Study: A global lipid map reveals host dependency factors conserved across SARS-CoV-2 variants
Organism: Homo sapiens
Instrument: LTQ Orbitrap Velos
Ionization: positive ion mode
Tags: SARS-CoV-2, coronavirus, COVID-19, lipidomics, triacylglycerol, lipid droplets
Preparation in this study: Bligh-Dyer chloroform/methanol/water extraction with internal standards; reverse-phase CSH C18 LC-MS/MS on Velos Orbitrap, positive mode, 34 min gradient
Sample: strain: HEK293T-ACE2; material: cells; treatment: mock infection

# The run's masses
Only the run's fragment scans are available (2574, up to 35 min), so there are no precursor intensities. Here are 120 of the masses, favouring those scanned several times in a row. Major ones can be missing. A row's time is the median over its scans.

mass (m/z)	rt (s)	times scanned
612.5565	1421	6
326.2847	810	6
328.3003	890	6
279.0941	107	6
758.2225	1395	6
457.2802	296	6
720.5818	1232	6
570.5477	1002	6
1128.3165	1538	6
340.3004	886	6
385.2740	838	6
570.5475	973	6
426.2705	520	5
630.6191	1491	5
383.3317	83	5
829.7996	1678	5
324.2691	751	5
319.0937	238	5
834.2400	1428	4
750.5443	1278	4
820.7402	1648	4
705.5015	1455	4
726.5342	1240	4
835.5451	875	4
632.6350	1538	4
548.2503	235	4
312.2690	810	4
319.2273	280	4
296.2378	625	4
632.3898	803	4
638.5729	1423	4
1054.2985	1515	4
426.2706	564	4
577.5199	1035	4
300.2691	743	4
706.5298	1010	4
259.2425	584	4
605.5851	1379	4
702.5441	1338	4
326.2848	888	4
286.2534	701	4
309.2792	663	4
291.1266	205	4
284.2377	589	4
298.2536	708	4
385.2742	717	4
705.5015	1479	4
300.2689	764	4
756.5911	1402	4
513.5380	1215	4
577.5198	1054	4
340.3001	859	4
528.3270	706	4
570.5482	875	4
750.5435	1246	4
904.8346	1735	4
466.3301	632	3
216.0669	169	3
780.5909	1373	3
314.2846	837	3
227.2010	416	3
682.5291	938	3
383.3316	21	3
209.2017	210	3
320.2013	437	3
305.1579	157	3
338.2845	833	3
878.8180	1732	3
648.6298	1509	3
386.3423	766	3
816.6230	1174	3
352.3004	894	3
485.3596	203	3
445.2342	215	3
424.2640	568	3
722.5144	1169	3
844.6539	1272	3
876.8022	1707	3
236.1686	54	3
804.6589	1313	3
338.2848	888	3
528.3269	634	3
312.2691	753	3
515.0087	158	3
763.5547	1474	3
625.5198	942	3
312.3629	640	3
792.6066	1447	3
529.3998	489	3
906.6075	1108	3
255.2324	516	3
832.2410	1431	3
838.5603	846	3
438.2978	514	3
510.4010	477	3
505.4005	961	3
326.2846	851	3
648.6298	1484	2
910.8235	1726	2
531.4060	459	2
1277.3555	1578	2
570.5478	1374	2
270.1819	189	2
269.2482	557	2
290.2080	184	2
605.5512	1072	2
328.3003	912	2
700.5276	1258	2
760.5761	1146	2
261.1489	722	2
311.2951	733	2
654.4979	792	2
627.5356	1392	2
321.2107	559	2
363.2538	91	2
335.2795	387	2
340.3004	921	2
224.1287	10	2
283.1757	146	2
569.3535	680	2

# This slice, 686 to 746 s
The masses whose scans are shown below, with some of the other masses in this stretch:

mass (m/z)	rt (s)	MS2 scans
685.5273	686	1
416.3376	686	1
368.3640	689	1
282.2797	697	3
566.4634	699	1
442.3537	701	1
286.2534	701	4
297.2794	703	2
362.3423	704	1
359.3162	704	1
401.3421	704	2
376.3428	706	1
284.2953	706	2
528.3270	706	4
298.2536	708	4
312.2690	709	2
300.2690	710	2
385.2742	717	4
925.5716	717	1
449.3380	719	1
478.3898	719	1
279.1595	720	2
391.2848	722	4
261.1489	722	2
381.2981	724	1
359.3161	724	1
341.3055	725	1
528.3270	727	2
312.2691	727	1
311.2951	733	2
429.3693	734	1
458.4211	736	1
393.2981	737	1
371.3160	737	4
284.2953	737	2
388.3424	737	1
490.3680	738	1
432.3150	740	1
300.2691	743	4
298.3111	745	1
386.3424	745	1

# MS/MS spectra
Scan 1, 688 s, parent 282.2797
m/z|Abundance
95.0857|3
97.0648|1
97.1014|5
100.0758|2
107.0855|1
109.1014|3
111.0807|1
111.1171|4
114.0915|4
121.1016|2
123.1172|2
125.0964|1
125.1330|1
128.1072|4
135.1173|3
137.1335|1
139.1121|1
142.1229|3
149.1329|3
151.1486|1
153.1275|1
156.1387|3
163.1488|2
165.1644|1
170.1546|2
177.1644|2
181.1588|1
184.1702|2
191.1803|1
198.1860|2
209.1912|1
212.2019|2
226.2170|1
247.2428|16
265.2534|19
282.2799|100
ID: A weak lead: FA 18:1 amide, C18H35NO, [M+H]+.
Annotated peaks:
- 95.0857: C7H11+
- 97.0648: C6H9O+
- 97.1014: C7H13+
- 100.0758: C5H10NO+
- 109.1014: C8H13+
- 111.0807: C7H11O+
- 111.1171: C8H15+
- 114.0915: C6H12NO+
- 121.1016: C9H13+
- 123.1172: C9H15+
- 125.0964: C8H13O+
- 125.1330: C9H17+
- 128.1072: C7H14NO+
- 135.1173: C10H15+
- 137.1335: C10H17+
- 139.1121: C9H15O+
- 142.1229: C8H16NO+
- 149.1329: C11H17+
- 151.1486: C11H19+
- 153.1275: C10H17O+
- 156.1387: C9H18NO+
- 165.1644: C12H21+
- 170.1546: C10H20NO+
- 181.1588: C12H21O+
- 184.1702: C11H22NO+ loss of C7H14
- 198.1860: C12H24NO+ loss of C6H12
- 209.1912: C14H25O+ loss of C4H11N
- 212.2019: C13H26NO+ loss of C5H10
- 226.2170: C14H28NO+ loss of C4H8
- 247.2428: C18H31+ loss of H2O + NH3
- 265.2534: C18H33O+ loss of NH3
- 282.2799: C18H36NO+ precursor

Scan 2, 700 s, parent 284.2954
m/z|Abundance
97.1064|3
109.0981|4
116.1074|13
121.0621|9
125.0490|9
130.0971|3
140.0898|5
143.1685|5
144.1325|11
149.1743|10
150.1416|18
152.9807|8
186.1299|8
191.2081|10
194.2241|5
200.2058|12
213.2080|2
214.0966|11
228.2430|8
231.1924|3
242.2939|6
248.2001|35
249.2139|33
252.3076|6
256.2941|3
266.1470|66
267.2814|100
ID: Tentative composition C18H38NO+. Some main peaks are unassigned, so the spectrum may be mixed.

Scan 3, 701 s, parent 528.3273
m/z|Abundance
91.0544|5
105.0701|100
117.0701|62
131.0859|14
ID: Formula candidates: C38H42NO+, score 0.80. Top candidate: [M+H]+ of C38H41NO. Assuming C38H42NO+: peaks explained: 131.0859 C10H11+, 117.0701 C9H9+, 105.0701 C8H9+, 91.0544 C7H7+. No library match.

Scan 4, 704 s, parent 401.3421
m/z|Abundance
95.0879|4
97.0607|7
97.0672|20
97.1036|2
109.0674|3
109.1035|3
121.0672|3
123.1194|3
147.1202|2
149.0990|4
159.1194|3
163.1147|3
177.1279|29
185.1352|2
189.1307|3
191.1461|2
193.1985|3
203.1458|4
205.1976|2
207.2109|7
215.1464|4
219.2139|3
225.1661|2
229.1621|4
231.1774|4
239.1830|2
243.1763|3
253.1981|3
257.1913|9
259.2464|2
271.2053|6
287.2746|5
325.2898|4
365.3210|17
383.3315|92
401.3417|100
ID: C27H45O2+; most likely C27H44O2 as [M+H]+. No structure assigned.
Annotated peaks:
- 177.1279: C12H17O+
- 207.2109: C15H27+
- 257.1913: C18H25O+
- 271.2053: C19H27O+
- 287.2746: C21H35+
- 365.3210: C27H41+ loss of 2 H2O
- 383.3315: C27H43O+ loss of H2O
- 401.3417: C27H45O2+ precursor
Possible structures for C27H44O2 [M+H]+ (probability):
- alfacalcidol, C=C1C(=CC=C2CCCC3(C)C2CCC3C(C)CCCC(C)C)CC(O)CC1O (0.25)
- 7-alpha-hydroxy-4-cholesten-3-one, CC(C)CCCC(C)C1CCC2C3C(O)CC4=CC(=O)CCC4(C)C3CCC12C (0.08)
- cholesta-5,7-dien-3beta,4beta-diol, CC(C)CCCC(C)C1CCC2C3=CC=C4C(O)C(O)CCC4(C)C3CCC21C (0.08)
- 7alpha-Hydroxy-4-cholesten-3-one, CC(C)CCCC(C)C1CCC2C3C(O)C=C4CC(=O)CCC4(C)C3CCC12C (0.03)
- something else (0.56)

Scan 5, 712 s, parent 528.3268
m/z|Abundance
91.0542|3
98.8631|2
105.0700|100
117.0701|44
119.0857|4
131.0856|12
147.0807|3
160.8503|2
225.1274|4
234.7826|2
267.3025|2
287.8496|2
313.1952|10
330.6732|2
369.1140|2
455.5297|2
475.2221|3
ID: Formula candidates: C38H42NO+, score 0.54. Top candidate: [M+H]+ of C38H41NO. Assuming C38H42NO+: assigned product ions: 313.1952 C24H25+, 131.0856 C10H11+, 117.0701 C9H9+, 105.0700 C8H9+. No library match.

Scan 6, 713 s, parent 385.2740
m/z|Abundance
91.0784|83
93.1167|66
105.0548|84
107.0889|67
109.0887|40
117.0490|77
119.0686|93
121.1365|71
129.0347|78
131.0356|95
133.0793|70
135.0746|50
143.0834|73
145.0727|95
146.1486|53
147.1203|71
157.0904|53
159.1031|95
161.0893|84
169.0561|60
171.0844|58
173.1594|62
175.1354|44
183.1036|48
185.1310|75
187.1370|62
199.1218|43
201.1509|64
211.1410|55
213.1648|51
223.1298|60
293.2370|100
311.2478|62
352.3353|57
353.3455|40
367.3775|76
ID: Composition C25H37O3+; not identified further. A better scan would help confirm this. Some main peaks are unassigned, so the spectrum may be mixed.

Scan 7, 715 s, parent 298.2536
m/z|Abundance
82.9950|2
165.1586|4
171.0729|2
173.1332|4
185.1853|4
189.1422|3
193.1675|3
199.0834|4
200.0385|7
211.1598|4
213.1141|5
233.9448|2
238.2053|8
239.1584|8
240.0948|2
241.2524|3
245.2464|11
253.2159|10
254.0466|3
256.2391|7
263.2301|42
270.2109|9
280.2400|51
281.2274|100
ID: Tentative composition C21H32N+.

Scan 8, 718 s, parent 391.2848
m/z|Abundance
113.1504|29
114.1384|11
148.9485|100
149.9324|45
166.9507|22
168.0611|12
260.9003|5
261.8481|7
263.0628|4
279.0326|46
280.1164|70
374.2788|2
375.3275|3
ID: Composition C24H39O4+; not identified further. A better scan would help confirm this. Some main peaks are unassigned, so the spectrum may be mixed.

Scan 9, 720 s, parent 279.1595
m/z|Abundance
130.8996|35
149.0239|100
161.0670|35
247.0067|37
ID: C16H23O4+; most likely C16H22O4 as [M+H]+. No structure assigned.

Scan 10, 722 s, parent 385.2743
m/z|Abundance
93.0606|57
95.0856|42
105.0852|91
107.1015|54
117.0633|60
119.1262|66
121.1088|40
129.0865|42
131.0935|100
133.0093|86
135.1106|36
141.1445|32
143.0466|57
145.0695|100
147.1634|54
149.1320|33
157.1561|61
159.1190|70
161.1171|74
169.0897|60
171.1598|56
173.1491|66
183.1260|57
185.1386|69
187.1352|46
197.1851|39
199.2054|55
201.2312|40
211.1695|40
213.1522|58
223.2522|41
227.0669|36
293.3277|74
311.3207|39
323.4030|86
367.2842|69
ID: Composition C25H37O3+; not identified further. A better scan would help confirm this. Some main peaks are unassigned, so the spectrum may be mixed.

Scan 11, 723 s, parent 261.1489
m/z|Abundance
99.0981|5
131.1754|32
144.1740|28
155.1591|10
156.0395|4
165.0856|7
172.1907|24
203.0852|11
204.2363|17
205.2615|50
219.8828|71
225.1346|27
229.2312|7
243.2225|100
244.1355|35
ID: Tentative composition C16H21O3+. A better scan would help confirm this. Some main peaks are unassigned, so the spectrum may be mixed.

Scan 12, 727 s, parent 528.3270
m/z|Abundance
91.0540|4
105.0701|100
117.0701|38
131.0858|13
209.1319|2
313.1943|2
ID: By mass alone: 131.0858 C10H11+, 117.0701 C9H9+, 105.0701 C8H9+. Formula: undetermined. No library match.

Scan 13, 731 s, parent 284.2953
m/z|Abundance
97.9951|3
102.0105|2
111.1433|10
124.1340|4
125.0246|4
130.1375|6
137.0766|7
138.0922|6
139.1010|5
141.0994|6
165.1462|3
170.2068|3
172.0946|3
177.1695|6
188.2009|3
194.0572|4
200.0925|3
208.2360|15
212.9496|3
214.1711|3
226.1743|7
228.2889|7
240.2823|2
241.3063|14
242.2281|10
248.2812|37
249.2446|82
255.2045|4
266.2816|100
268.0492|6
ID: Tentative composition C18H38NO+.

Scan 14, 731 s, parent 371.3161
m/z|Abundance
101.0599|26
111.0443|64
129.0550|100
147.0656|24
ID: [M+H]+ of C22H42O4, probably Di(2-ethylhexyl) adipate, CCCCC(CC)COC(=O)CCCCC(=O)OCC(CC)CCCC.
Annotated peaks:
- 101.0599: C5H9O2+
- 111.0443: C6H7O2+
- 129.0550: C6H9O3+
- 147.0656: C6H11O4+
Possible structures for C22H42O4 [M+H]+ (probability):
- Di(2-ethylhexyl) adipate, CCCCC(CC)COC(=O)CCCCC(=O)OCC(CC)CCCC (0.76)
- Dioctyl adipate, CCCCCCCCOC(=O)CCCCC(=O)OCCCCCCCC (0.07)
- something else (0.17)

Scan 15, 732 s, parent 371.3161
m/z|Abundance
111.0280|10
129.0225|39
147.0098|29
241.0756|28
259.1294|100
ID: Composition C22H43O4+; not identified further. A better scan would help confirm this. Some main peaks are unassigned, so the spectrum may be mixed.

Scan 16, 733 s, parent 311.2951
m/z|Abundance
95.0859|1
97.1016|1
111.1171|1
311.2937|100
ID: C20H39O2+; most likely C20H38O2 as [M+H]+. No structure assigned.
Annotated peaks:
- 95.0859: C7H11+
- 97.1016: C7H13+
- 111.1171: C8H15+
- 311.2937: C20H39O2+ precursor
Possible structures for C20H38O2 [M+H]+ (probability):
- oleyl acetate, CCCCCCCCC=CCCCCCCCCOC(C)=O (0.37)
- 13E-Octadecenyl acetate, CCCCC=CCCCCCCCCCCCCOC(C)=O (0.06)
- octadec-17-enyl acetate, C=CCCCCCCCCCCCCCCCCOC(C)=O (0.04)
- 2-[(9Z,12Z)-octadeca-9,12-dienoxy]ethanol, CCCCCC=CCC=CCCCCCCCCOCCO (0.03)
- something else (0.50)

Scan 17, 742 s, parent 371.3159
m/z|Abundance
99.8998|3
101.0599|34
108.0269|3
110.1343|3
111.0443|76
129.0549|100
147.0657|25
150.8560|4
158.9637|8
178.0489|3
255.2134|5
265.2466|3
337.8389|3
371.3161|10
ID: [M+H]+ of C22H42O4, probably Di(2-ethylhexyl) adipate, CCCCC(CC)COC(=O)CCCCC(=O)OCC(CC)CCCC.
Annotated peaks:
- 101.0599: C5H9O2+
- 111.0443: C6H7O2+
- 129.0549: C6H9O3+
- 147.0657: C6H11O4+
- 371.3161: C22H43O4+ precursor
Possible structures for C22H42O4 [M+H]+ (probability):
- Di(2-ethylhexyl) adipate, CCCCC(CC)COC(=O)CCCCC(=O)OCC(CC)CCCC (0.75)
- Dioctyl adipate, CCCCCCCCOC(=O)CCCCC(=O)OCCCCCCCC (0.07)
- something else (0.18)

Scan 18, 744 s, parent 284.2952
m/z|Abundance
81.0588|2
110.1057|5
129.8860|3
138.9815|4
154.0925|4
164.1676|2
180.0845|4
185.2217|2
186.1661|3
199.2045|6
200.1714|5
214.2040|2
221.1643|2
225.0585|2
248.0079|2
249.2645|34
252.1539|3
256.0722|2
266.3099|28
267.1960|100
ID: Tentative composition C18H38NO+. Some main peaks are unassigned, so the spectrum may be mixed.

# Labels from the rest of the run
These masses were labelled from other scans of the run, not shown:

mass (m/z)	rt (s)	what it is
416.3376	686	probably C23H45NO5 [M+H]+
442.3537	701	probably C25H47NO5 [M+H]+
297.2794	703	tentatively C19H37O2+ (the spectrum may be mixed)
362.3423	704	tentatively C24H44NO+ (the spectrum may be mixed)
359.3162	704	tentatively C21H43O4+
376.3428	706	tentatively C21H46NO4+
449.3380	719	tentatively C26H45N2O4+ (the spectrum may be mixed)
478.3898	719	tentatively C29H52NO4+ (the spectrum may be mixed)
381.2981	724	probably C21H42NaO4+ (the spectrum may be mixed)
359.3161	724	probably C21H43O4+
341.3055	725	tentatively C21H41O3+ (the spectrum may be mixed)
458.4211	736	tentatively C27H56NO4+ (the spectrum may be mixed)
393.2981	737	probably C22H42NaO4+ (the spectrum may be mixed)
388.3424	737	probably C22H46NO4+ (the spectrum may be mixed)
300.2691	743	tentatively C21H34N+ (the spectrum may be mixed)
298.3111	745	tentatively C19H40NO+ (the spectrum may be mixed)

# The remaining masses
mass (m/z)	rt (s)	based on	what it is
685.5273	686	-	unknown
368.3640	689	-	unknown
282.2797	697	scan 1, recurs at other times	tentatively FA 18:1 amide, C18H35NO [M+H]+, usually a lab contaminant (perhaps background, or a peak's tail)
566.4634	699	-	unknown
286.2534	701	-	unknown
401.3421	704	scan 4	probably C27H44O2 [M+H]+
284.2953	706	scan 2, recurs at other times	tentatively C18H38NO+ (the spectrum may be mixed) (perhaps background, or a peak's tail)
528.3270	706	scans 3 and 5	unknown
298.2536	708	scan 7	tentatively C21H32N+
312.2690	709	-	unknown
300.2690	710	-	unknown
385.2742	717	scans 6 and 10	probably C25H37O3+ (the spectrum may be mixed)
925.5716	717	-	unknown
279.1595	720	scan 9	probably C16H22O4 [M+H]+
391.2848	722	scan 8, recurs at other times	probably C24H39O4+ (the spectrum may be mixed) (perhaps background, or a peak's tail)
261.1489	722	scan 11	tentatively C16H21O3+ (the spectrum may be mixed)
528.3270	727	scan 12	unknown
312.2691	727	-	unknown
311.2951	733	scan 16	probably C20H38O2 [M+H]+
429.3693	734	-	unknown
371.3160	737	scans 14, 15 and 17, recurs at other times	likely Di(2-ethylhexyl) adipate, C22H42O4 [M+H]+, usually a lab contaminant (perhaps background, or a peak's tail)
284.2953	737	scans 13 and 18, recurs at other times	tentatively C18H38NO+ (perhaps background, or a peak's tail)
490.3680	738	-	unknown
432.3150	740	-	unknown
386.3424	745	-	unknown